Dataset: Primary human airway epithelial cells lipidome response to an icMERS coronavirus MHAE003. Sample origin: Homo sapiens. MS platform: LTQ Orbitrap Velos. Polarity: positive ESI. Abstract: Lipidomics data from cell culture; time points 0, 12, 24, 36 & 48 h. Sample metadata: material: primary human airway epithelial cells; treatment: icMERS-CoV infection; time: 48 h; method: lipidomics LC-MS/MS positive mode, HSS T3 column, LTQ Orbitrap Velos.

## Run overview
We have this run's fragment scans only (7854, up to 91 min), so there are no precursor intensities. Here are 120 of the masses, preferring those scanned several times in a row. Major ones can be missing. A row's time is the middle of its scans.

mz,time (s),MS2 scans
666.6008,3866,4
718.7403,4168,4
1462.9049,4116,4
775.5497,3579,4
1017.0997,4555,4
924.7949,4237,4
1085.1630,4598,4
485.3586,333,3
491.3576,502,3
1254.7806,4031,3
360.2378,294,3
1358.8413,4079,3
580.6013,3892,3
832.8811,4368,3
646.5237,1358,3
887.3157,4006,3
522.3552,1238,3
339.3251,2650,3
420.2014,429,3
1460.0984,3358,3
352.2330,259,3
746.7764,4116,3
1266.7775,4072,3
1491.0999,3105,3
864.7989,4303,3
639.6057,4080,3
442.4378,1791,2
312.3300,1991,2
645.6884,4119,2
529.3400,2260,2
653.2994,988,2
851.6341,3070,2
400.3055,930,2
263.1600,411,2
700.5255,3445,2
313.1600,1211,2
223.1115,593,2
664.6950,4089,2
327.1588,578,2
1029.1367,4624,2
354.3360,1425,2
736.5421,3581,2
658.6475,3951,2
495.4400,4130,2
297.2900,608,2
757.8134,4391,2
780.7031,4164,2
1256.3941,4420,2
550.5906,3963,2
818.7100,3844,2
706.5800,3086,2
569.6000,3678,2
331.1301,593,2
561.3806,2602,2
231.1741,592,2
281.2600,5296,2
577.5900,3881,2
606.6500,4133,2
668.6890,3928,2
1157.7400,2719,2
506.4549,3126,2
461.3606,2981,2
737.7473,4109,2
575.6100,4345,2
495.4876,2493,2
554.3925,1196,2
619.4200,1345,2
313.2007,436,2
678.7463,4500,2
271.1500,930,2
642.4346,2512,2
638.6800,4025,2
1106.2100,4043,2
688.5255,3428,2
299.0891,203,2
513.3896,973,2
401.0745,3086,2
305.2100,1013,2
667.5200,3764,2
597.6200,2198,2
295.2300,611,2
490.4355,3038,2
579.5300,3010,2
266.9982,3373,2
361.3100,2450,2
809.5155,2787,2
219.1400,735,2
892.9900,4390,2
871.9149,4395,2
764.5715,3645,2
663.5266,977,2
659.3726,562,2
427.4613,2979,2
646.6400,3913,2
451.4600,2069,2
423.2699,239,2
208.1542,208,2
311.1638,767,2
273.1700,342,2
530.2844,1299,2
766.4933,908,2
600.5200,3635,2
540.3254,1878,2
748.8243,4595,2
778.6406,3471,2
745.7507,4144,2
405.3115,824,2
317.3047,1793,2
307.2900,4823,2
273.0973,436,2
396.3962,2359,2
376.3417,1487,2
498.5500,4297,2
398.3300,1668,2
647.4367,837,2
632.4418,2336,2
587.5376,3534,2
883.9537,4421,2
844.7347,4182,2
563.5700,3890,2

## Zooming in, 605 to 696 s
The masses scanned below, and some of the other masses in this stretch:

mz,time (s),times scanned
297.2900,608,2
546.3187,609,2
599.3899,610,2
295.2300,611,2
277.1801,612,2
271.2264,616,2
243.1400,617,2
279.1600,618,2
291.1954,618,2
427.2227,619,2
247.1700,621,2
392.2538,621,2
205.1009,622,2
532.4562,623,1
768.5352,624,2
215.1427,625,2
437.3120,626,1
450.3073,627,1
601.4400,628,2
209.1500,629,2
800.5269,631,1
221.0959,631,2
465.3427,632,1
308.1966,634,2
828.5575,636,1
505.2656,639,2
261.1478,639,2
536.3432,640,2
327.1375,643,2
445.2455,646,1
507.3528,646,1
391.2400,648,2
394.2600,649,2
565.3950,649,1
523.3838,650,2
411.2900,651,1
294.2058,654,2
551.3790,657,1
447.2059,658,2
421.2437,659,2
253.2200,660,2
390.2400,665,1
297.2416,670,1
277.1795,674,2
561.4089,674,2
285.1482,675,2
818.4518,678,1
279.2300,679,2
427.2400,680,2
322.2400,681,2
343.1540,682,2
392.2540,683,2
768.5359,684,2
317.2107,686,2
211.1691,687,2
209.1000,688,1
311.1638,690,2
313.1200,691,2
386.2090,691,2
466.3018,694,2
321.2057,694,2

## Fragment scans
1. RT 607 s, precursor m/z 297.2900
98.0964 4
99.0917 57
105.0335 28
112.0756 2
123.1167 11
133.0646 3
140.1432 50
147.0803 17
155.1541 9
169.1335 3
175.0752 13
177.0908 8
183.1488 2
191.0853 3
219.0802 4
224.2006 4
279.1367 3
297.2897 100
Ion C18H37N2O+, likely [M+H]+ of C18H36N2O; structure open. Confidence 0.84.
Peaks: 98.0964 C6H12N+; 99.0917 C5H11N2+; 123.1167 C9H15+; 140.1432 C9H18N+; 155.1541 C9H19N2+; 169.1335 C9H17N2O+; 183.1488 C10H19N2O+; 224.2006 C14H26NO+ (loss of C4H11N); 297.2897 C18H37N2O+ precursor
Chance of each structure for C18H36N2O [M+H]+: N-(2,2,6,6-tetramethylpiperidin-4-yl)nonanamide, CCCCCCCCC(=O)NC1CC(C)(C)NC(C)(C)C1: 0.16; CC1(C)CC(OC2CC(C)(C)NC(C)(C)C2)CC(C)(C)N1: 0.14; CC1(C)CCCC(C)(C)N1N1C(C)(C)CC(O)CC1(C)C: 0.10; not listed: 0.60

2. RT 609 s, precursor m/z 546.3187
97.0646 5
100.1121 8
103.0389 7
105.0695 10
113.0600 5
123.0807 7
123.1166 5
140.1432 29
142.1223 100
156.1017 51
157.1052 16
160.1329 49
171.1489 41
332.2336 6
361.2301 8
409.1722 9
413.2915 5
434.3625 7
By mass alone: 140.1432 C9H18N+, 123.0807 C8H11O+, 113.0600 C6H9O2+, 105.0695 C8H9+, 103.0389 C4H7O3+, 100.1121 C6H14N+.

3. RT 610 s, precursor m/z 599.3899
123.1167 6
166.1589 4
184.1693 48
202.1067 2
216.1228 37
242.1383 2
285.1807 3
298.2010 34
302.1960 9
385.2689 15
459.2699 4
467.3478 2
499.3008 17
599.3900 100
By mass alone: 166.1589 C11H20N+, 123.1167 C9H15+.

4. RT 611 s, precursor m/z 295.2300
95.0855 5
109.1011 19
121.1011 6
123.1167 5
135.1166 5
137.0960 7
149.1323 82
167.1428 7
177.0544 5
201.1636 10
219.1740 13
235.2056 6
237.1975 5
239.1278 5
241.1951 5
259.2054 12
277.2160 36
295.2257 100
By mass alone: 95.0855 C7H11+.

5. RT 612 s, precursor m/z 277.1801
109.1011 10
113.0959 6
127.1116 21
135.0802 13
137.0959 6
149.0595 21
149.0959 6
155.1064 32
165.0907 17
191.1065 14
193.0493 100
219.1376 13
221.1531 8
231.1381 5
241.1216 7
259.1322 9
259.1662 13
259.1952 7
Ion C17H25O3+, likely [M+H]+ of C17H24O3; structure open. Confidence 0.75.
Peaks: 109.1011 C8H13+; 113.0959 C7H13O+; 127.1116 C8H15O+; 135.0802 C9H11O+; 137.0959 C9H13O+; 149.0595 C9H9O2+; 149.0959 C10H13O+; 155.1064 C9H15O2+; 165.0907 C10H13O2+; 191.1065 C12H15O2+ (loss of C5H10O); 219.1376 C14H19O2+ (loss of C3H6O); 221.1531 C14H21O2+ (loss of C3H4O); 231.1381 C15H19O2+ (loss of C2H6O)

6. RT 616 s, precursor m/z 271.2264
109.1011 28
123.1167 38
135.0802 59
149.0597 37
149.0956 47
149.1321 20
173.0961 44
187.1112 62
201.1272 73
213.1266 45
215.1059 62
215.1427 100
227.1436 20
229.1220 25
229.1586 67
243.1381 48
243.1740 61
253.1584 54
By mass alone: 123.1167 C9H15+, 109.1011 C8H13+.

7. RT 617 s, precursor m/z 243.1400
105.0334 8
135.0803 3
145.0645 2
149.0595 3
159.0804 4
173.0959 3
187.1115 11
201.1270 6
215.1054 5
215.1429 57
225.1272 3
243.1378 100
Ion C16H19O2+, likely [M+H]+ of C16H18O2; structure open. Confidence 0.78.
Peaks: 105.0334 C7H5O+; 135.0803 C9H11O+; 145.0645 C10H9O+ (loss of C6H10O); 149.0595 C9H9O2+ (loss of C7H10); 159.0804 C11H11O+ (loss of C5H8O); 173.0959 C12H13O+ (loss of C4H6O); 187.1115 C13H15O+ (loss of C3H4O); 201.1270 C14H17O+ (loss of C2H2O); 215.1054 C14H15O2+ (loss of C2H4); 215.1429 C15H19O+ (loss of CO); 225.1272 C16H17O+ (loss of H2O); 243.1378 C16H19O2+ precursor

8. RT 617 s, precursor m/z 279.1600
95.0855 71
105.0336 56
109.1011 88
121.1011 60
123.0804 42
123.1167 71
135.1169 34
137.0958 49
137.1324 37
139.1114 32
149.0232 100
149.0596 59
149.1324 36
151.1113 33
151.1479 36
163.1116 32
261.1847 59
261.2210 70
Best ion formula, uncertain: C16H23O4+. A better scan would help confirm this. Confidence 0.70.
Peaks: 95.0855 C7H11+; 105.0336 C7H5O+; 109.1011 C8H13+; 121.1011 C9H13+; 123.0804 C8H11O+; 123.1167 C9H15+; 135.1169 C10H15+; 137.0958 C9H13O+; 137.1324 C10H17+; 139.1114 C9H15O+; 149.0232 C8H5O3+; 149.0596 C9H9O2+; 149.1324 C11H17+; 151.1113 C10H15O+; 151.1479 C11H19+; 163.1116 C11H15O+

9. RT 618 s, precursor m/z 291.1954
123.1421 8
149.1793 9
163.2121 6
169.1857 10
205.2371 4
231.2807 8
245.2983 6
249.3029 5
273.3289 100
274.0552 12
Composition C18H27O3+; not identified further. A better scan would help confirm this. Some main peaks are unassigned, so the spectrum may be mixed.

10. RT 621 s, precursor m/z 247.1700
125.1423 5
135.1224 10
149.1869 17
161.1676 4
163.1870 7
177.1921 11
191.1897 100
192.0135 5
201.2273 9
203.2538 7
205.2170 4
Composition C16H23O2+; not identified further. A better scan would help confirm this. Some main peaks are unassigned, so the spectrum may be mixed.

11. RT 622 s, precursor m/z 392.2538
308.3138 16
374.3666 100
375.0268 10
Composition C21H34N3O4+; not identified further. A better scan would help confirm this. Some main peaks are unassigned, so the spectrum may be mixed.

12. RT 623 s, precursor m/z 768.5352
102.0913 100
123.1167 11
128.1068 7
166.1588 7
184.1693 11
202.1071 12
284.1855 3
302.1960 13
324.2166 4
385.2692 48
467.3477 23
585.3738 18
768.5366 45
By mass alone: 166.1588 C11H20N+, 123.1167 C9H15+.

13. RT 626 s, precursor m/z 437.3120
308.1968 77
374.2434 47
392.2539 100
Best ion formula, uncertain: C23H41N4O4+. Confidence 0.54.
Peaks: 308.1968 C16H26N3O3+; 374.2434 C21H32N3O3+; 392.2539 C21H34N3O4+ (loss of C2H7N)

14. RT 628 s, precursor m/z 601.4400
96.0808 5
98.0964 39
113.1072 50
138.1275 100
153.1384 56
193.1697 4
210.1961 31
By mass alone: 153.1384 C9H17N2+, 138.1275 C9H16N+, 113.1072 C6H13N2+, 98.0964 C6H12N+. Formula candidates: C32H61N2O8+ 0.12.

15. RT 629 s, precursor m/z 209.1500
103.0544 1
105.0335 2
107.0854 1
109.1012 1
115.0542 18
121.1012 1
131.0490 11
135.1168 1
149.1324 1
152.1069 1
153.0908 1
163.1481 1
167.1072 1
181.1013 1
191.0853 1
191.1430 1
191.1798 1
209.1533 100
Best ion formula, uncertain: C13H21O2+.

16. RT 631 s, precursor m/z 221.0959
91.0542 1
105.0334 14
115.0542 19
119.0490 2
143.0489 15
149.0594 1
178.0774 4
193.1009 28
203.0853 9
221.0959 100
Composition C16H13O+; not identified further. Confidence 1.00.
Peaks: 105.0334 C7H5O+; 115.0542 C9H7+; 119.0490 C8H7O+; 143.0489 C10H7O+ (loss of C6H6); 178.0774 C14H10+•; 193.1009 C15H13+ (loss of CO); 203.0853 C16H11+ (loss of H2O); 221.0959 C16H13O+ precursor

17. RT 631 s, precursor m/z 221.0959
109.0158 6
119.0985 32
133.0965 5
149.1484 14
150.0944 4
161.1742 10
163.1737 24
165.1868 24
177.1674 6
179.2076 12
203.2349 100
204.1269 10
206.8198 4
Composition C16H13O+; not identified further. A better scan would help confirm this. Some main peaks are unassigned, so the spectrum may be mixed.

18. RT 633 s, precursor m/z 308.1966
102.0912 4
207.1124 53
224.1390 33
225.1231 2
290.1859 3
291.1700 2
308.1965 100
Composition C16H26N3O3+; not identified further. Confidence 1.00.
Peaks: 102.0912 C5H12NO+; 207.1124 C11H15N2O2+; 224.1390 C11H18N3O2+ (loss of C5H8O); 290.1859 C16H24N3O2+ (loss of H2O); 291.1700 C16H23N2O3+ (loss of NH3); 308.1965 C16H26N3O3+ precursor

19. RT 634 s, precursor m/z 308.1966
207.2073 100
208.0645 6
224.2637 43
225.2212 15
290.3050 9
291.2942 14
Composition C16H26N3O3+; not identified further. A better scan would help confirm this. Some main peaks are unassigned, so the spectrum may be mixed.

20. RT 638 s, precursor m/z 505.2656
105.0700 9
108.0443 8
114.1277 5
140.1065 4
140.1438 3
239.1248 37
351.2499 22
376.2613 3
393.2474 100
By mass alone: 105.0700 C8H9+. Formula candidates: C23H42N2O8P+ 0.16.

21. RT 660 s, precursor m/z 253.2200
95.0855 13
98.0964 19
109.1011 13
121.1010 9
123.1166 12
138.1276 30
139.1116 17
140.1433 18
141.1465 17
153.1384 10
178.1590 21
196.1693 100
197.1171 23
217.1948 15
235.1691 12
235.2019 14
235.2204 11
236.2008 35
Unknown.

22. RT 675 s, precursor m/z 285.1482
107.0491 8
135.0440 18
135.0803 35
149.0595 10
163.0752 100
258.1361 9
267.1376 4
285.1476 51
Composition C18H21O3+; not identified further. Confidence 1.00.
Peaks: 107.0491 C7H7O+; 135.0440 C8H7O2+; 135.0803 C9H11O+; 149.0595 C9H9O2+; 163.0752 C10H11O2+; 285.1476 C18H21O3+ precursor

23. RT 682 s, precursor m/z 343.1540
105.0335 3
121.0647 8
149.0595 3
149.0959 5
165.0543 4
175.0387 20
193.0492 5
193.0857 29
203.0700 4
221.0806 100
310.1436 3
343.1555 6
Ion C20H23O5+, likely [M+H]+ of C20H22O5; structure open. Confidence 0.96.
Peaks: 121.0647 C8H9O+; 149.0959 C10H13O+; 175.0387 C10H7O3+; 193.0492 C10H9O4+; 193.0857 C11H13O3+; 221.0806 C12H13O4+; 343.1555 C20H23O5+ precursor

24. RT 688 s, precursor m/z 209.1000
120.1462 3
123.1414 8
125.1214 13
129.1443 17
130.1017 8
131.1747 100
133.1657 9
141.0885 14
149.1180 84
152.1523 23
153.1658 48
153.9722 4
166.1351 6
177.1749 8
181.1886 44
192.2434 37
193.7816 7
Losses from the precursor: SO3 to 129.1443.

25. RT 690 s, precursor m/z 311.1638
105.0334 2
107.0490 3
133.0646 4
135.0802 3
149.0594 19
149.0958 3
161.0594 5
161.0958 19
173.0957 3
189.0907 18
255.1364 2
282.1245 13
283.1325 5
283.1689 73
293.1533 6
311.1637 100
Composition C20H23O3+; not identified further. Confidence 1.00.
Peaks: 107.0490 C7H7O+; 133.0646 C9H9O+; 135.0802 C9H11O+; 149.0594 C9H9O2+; 149.0958 C10H13O+; 161.0594 C10H9O2+; 161.0958 C11H13O+; 173.0957 C12H13O+; 189.0907 C12H13O2+; 282.1245 C18H18O3+•; 283.1325 C18H19O3+ (loss of C2H4); 283.1689 C19H23O2+ (loss of CO); 293.1533 C20H21O2+ (loss of H2O); 311.1637 C20H23O3+ precursor

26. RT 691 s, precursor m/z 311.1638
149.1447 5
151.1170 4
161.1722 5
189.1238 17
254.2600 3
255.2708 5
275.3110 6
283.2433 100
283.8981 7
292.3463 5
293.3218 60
Composition C20H23O3+; not identified further. A better scan would help confirm this. Some main peaks are unassigned, so the spectrum may be mixed.

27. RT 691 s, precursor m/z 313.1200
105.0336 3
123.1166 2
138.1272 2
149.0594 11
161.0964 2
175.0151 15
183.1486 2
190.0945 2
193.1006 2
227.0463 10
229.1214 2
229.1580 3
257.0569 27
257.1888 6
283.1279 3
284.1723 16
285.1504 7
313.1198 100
Losses from the precursor: C4H8 to 257.0569. By mass alone: 138.1272 C9H16N+, 123.1166 C9H15+.

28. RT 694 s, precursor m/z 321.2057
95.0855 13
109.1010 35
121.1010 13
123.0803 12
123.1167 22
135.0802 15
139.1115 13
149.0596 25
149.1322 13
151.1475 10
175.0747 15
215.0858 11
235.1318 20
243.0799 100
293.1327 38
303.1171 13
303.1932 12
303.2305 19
Best ion formula, uncertain: C19H29O4+. Confidence 0.81.
Peaks: 95.0855 C7H11+; 109.1010 C8H13+; 121.1010 C9H13+; 123.0803 C8H11O+; 123.1167 C9H15+; 135.0802 C9H11O+; 139.1115 C9H15O+; 149.0596 C9H9O2+; 149.1322 C11H17+; 151.1475 C11H19+; 175.0747 C11H11O2+; 235.1318 C14H19O3+ (loss of C5H10O); 303.1932 C19H27O3+ (loss of H2O)

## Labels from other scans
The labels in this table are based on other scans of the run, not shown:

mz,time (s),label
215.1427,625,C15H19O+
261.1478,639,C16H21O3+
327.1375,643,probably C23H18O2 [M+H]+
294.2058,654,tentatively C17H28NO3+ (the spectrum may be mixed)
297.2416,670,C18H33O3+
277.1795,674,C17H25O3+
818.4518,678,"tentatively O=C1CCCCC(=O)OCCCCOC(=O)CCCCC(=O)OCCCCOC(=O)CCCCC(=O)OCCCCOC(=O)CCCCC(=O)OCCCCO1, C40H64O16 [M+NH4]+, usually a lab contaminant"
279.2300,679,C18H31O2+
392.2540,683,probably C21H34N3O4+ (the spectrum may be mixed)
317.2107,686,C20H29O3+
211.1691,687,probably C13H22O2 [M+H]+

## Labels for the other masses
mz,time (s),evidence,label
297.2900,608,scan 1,probably C18H36N2O [M+H]+
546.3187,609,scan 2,not assigned
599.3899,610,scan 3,not assigned
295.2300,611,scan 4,not assigned
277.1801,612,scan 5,probably C17H24O3 [M+H]+
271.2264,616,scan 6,not assigned
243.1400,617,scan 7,probably C16H18O2 [M+H]+
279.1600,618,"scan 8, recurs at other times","tentatively C16H23O4+ (perhaps background, or a peak's tail)"
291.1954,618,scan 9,probably C18H27O3+ (the spectrum may be mixed)
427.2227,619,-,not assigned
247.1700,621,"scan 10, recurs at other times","probably C16H23O2+ (the spectrum may be mixed) (perhaps background, or a peak's tail)"
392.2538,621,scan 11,probably C21H34N3O4+ (the spectrum may be mixed)
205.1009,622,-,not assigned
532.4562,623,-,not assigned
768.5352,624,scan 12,not assigned
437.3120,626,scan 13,tentatively C23H41N4O4+
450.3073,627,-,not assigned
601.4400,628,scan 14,not assigned
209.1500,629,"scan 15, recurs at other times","tentatively C13H21O2+ (perhaps background, or a peak's tail)"
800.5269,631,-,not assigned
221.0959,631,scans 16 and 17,C16H13O+
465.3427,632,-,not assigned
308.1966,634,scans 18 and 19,C16H26N3O3+
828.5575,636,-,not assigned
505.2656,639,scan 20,not assigned
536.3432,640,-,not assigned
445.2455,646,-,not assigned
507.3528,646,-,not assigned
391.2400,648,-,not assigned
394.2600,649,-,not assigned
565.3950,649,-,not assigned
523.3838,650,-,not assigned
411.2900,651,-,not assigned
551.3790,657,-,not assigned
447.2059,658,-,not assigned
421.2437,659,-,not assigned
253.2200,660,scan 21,not assigned
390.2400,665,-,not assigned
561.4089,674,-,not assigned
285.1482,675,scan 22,C18H21O3+
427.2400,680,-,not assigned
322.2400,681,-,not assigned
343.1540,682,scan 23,probably C20H22O5 [M+H]+
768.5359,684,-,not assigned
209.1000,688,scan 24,not assigned
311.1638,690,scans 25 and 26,C20H23O3+
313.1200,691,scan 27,not assigned
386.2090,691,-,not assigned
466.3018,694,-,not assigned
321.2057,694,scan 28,tentatively C19H29O4+